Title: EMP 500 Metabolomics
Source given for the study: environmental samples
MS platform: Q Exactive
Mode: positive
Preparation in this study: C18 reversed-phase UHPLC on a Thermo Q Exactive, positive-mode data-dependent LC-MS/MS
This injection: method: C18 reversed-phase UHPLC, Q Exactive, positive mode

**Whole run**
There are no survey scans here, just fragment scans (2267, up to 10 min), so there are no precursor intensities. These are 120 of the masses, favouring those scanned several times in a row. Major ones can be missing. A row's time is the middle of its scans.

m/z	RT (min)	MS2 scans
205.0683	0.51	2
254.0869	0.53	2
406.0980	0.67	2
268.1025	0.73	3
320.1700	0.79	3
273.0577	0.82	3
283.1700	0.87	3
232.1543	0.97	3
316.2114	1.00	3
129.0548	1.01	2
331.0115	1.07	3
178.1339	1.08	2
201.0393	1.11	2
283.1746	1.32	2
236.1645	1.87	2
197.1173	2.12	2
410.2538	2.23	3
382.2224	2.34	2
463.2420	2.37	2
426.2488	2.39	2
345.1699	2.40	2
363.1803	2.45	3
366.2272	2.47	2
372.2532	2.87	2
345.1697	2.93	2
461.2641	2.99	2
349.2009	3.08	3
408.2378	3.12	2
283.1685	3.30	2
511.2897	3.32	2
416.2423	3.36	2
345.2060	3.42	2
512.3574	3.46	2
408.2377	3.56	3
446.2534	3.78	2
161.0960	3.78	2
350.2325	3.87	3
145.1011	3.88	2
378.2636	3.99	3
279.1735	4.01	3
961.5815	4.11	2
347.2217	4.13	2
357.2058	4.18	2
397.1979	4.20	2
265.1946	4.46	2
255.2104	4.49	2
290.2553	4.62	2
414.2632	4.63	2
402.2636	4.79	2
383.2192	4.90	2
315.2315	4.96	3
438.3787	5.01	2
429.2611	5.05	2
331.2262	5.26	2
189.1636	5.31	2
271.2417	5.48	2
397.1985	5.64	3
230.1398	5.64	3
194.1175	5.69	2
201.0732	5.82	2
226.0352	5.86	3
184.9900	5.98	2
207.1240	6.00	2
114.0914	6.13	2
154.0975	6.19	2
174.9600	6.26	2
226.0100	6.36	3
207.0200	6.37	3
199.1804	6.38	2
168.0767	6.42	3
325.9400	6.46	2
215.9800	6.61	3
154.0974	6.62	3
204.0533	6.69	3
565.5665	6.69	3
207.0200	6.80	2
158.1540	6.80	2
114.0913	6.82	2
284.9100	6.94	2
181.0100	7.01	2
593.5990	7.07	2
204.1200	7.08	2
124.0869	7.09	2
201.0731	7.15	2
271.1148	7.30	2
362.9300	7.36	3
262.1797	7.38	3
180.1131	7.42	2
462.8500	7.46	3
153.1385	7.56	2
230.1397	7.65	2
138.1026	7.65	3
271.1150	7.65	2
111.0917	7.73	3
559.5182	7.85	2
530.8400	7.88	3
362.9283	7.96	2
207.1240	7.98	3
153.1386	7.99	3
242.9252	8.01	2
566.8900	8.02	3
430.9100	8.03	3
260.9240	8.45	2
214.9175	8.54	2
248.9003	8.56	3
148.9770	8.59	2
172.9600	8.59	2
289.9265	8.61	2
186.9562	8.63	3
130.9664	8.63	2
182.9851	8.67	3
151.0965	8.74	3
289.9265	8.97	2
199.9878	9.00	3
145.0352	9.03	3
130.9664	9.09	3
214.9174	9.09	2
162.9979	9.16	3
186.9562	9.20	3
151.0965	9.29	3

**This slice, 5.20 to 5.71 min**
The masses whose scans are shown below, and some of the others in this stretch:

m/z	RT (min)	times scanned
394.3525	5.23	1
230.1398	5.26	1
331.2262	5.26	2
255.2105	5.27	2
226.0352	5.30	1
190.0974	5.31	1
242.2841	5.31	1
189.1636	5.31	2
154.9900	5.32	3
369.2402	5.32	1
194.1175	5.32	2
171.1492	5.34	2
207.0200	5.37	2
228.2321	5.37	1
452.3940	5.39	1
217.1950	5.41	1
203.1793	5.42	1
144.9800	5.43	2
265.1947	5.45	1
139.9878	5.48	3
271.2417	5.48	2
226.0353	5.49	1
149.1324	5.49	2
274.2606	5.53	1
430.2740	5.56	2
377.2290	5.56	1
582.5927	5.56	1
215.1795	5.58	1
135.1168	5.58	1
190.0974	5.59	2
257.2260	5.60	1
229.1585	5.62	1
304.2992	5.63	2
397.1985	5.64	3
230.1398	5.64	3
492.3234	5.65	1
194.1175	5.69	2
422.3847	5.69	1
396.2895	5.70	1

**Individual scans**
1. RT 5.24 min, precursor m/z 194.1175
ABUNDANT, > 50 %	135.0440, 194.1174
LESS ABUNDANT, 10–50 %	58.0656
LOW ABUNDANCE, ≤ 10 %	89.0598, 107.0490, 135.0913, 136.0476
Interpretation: Neutral losses: C3H9N to 135.0440. Fragments: 135.0440 C8H7O2+, 107.0490 C7H7O+, 58.0656 C3H8N+. C11H16NO2+; most likely C11H16NO2 as [M]+. No structure assigned.
Possible structures for C11H16NO2 [M]+ (probability):
- (4-carboxyphenyl)methyl-trimethylazanium, C[N+](C)(C)Cc1ccc(C(=O)O)cc1: 0.57
- (3-carboxyphenyl)methyl-trimethylazanium, C[N+](C)(C)Cc1cccc(C(=O)O)c1: 0.06
- other: 0.37

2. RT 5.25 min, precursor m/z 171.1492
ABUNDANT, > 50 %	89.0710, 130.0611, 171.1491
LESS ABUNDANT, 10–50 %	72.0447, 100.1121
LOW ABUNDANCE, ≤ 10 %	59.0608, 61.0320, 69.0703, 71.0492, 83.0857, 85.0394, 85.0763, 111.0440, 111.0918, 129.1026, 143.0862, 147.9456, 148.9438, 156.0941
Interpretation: Assigned ions: 89.0710 C3H9N2O+, 72.0447 C3H6NO+. C9H19N2O+; most likely C9H18N2O as [M+H]+. No structure assigned.
Possible structures for C9H18N2O [M+H]+ (probability):
- 3-amino-N-cyclohexylpropanamide, NCCC(=O)NC1CCCCC1: 0.21
- 3-amino-N-(1-methylcyclopentyl)propanamide, CC1(NC(=O)CCN)CCCC1: 0.05
- 2-amino-N-cyclohexylpropanamide, CC(N)C(=O)NC1CCCCC1: 0.03
- 3-Cyclohexyl-1,1-dimethylurea, CN(C)C(=O)NC1CCCCC1: 0.03
- other: 0.68

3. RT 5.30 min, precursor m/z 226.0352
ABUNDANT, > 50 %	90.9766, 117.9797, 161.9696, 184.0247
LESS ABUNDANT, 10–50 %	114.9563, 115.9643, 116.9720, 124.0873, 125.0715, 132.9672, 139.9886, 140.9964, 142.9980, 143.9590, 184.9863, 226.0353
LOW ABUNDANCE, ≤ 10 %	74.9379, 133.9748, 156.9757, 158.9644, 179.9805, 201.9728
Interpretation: Reads as inorganic or metal-containing ion. This scan alone may not settle the call.

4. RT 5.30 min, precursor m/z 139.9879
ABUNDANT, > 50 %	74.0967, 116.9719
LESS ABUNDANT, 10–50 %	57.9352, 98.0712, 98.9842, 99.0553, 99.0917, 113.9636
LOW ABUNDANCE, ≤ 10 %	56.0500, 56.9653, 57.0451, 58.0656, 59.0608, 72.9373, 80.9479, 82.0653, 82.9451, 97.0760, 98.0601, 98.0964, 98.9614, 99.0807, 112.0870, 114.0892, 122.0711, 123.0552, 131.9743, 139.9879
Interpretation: Reads as inorganic or metal-containing ion. This scan alone may not settle the call.

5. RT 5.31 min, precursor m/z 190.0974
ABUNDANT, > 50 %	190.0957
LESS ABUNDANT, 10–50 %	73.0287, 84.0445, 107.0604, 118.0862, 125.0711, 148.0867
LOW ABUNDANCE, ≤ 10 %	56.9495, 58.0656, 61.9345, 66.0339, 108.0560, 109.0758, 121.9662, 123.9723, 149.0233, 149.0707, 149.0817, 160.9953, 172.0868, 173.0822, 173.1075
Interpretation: Neutral losses: H2O to 172.0868, C2H2O to 148.0867. Fragments with one fitting formula: 148.0867 C8H10N3+, 107.0604 C6H7N2+, 84.0445 C4H6NO+, 66.0339 C4H4N+, 58.0656 C3H8N+. No formula scored well. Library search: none.

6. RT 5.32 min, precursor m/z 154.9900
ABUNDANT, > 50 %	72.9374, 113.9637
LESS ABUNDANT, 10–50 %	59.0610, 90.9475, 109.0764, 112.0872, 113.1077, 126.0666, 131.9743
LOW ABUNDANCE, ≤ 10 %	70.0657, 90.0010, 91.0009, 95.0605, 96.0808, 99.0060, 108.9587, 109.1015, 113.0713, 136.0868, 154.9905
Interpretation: Reads as inorganic or metal-containing ion.

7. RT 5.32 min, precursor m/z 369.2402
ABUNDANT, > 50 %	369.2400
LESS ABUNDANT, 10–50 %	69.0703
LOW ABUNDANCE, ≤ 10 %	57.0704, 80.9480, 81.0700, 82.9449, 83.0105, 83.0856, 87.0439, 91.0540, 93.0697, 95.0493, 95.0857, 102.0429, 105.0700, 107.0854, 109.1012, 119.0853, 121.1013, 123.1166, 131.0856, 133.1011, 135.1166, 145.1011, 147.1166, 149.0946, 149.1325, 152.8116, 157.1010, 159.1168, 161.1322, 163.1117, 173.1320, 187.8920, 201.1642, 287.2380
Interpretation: C22H34NaO3+; most likely C22H34O3 as [M+Na]+. No structure assigned. This ion alone may not settle the call.

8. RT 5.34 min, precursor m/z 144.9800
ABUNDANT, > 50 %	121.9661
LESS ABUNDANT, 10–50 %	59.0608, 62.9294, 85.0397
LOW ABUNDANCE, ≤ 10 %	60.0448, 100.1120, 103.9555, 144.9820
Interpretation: Reads as inorganic or metal-containing ion. This scan alone may not settle the call.

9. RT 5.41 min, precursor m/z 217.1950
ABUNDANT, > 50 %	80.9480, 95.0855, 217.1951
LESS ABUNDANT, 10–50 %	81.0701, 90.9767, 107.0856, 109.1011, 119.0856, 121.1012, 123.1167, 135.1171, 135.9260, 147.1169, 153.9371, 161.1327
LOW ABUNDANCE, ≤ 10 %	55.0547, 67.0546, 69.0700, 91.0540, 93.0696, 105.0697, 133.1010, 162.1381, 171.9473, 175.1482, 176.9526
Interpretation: Neutral losses: C4H8 to 161.1327. Fragments: 161.1327 C12H17+, 95.0855 C7H11+. Ion formula C16H25+; adduct and structure open.

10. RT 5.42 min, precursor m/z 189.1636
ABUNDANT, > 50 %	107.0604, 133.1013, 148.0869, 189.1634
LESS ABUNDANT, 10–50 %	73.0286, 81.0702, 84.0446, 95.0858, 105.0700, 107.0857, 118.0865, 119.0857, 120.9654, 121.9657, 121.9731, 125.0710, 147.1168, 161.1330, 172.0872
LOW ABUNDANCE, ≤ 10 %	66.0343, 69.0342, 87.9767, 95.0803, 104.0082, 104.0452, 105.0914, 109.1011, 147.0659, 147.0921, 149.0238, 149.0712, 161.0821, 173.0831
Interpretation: Neutral losses: C2H4 to 161.1330, C3H6 to 147.1168, C4H8 to 133.1013. Assigned product ions: 133.1013 C10H13+, 95.0858 C7H11+. Ion formula C14H21+; adduct and structure open.

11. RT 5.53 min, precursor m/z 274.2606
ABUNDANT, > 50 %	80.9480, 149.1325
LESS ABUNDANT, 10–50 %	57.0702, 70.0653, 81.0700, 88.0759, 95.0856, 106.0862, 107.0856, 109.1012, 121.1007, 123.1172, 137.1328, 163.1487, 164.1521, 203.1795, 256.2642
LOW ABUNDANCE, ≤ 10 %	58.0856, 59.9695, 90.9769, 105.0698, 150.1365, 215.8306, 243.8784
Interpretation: Fragments with one fitting formula: 70.0653 C4H8N+, 57.0702 C4H9+. No formula scored well. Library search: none.

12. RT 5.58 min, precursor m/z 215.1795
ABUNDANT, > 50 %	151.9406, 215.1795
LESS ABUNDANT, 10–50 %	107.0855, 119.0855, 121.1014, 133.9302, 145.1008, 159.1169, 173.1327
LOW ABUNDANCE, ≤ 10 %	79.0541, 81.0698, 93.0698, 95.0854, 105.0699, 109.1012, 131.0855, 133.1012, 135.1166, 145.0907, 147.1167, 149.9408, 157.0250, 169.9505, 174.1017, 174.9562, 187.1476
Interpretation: Neutral losses: C3H6 to 173.1327, C4H8 to 159.1169. Ion formula C16H23+; adduct and structure open.

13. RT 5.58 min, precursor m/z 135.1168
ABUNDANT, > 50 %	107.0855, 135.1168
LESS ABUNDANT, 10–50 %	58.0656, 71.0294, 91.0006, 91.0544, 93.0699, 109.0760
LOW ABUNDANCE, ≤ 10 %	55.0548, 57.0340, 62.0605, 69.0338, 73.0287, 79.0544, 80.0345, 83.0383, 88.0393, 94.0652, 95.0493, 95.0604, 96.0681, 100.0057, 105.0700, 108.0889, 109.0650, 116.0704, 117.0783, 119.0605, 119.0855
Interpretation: Assigned product ions: 107.0855 C8H11+, 93.0699 C7H9+. Ion formula C10H15+; adduct and structure open.
Possible structures (probability):
- Carveol, C=C(C)C1CC=C(C)C(O)C1 as [M+H-H2O]+: 0.07
- Mentha-1,4,8-triene, C=C(C)C1=CCC(C)=CC1 as [M+H]+: 0.05
- C=C(C)C1C=CC(C)=CC1 as [M+H]+: 0.03
- other: 0.85

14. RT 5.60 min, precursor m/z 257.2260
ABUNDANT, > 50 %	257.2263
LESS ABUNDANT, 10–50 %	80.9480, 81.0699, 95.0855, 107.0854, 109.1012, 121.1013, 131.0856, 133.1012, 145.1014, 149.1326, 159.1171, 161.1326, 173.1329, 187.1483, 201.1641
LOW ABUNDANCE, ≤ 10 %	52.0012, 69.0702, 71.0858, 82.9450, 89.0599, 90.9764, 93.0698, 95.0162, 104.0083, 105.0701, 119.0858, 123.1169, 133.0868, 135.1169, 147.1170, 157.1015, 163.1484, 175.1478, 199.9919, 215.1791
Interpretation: Neutral losses: C3H6 to 215.1791, C4H8 to 201.1641. Fragments: 201.1641 C15H21+, 173.1329 C13H17+, 149.1326 C11H17+, 145.1014 C11H13+, 109.1012 C8H13+, 81.0699 C6H9+. Ion formula C19H29+; adduct and structure open.

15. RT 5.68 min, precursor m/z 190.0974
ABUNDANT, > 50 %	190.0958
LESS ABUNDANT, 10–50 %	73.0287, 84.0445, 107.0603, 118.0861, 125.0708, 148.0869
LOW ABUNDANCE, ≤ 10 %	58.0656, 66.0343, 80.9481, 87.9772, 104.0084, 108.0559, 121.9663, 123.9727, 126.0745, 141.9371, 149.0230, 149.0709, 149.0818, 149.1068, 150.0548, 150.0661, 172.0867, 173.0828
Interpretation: Neutral losses: H2O to 172.0867, C2H2O to 148.0869. Fragments with one fitting formula: 107.0603 C6H7N2+, 84.0445 C4H6NO+, 66.0343 C4H4N+, 58.0656 C3H8N+. No formula scored well. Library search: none.

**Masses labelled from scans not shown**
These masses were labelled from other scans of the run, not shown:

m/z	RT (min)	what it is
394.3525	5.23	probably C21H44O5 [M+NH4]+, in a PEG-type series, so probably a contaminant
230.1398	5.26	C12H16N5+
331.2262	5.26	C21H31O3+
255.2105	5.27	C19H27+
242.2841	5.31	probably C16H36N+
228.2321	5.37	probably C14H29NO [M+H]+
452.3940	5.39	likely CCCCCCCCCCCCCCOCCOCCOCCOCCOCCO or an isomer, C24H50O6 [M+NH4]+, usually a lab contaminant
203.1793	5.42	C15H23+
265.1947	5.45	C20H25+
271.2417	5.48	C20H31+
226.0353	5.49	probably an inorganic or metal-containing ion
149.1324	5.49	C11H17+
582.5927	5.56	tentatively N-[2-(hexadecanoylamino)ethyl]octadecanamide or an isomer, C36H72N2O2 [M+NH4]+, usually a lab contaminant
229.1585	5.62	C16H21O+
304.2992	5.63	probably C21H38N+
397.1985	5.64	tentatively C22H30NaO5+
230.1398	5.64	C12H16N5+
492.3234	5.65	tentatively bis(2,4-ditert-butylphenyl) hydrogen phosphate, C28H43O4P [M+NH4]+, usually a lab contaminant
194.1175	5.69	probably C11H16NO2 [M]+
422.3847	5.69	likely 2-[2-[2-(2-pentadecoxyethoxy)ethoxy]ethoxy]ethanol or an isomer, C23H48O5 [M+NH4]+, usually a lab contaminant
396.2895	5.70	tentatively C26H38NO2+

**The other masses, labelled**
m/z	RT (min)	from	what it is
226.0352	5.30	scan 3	probably an inorganic or metal-containing ion
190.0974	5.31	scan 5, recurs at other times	unknown (perhaps background, or a peak's tail)
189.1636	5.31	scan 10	probably C14H21+
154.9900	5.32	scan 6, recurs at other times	probably an inorganic or metal-containing ion (perhaps background, or a peak's tail)
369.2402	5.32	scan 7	probably C22H34O3 [M+Na]+
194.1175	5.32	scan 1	probably C11H16NO2 [M]+
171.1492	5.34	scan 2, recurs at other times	probably C9H18N2O [M+H]+ (perhaps background, or a peak's tail)
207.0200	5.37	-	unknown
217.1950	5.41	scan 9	C16H25+
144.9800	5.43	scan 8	probably an inorganic or metal-containing ion
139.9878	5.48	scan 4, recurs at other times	probably an inorganic or metal-containing ion (perhaps background, or a peak's tail)
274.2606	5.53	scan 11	unknown
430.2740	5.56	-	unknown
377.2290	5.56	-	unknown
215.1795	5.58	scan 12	C16H23+
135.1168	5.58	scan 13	C10H15+
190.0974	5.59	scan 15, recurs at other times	unknown (perhaps background, or a peak's tail)
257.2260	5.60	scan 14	C19H29+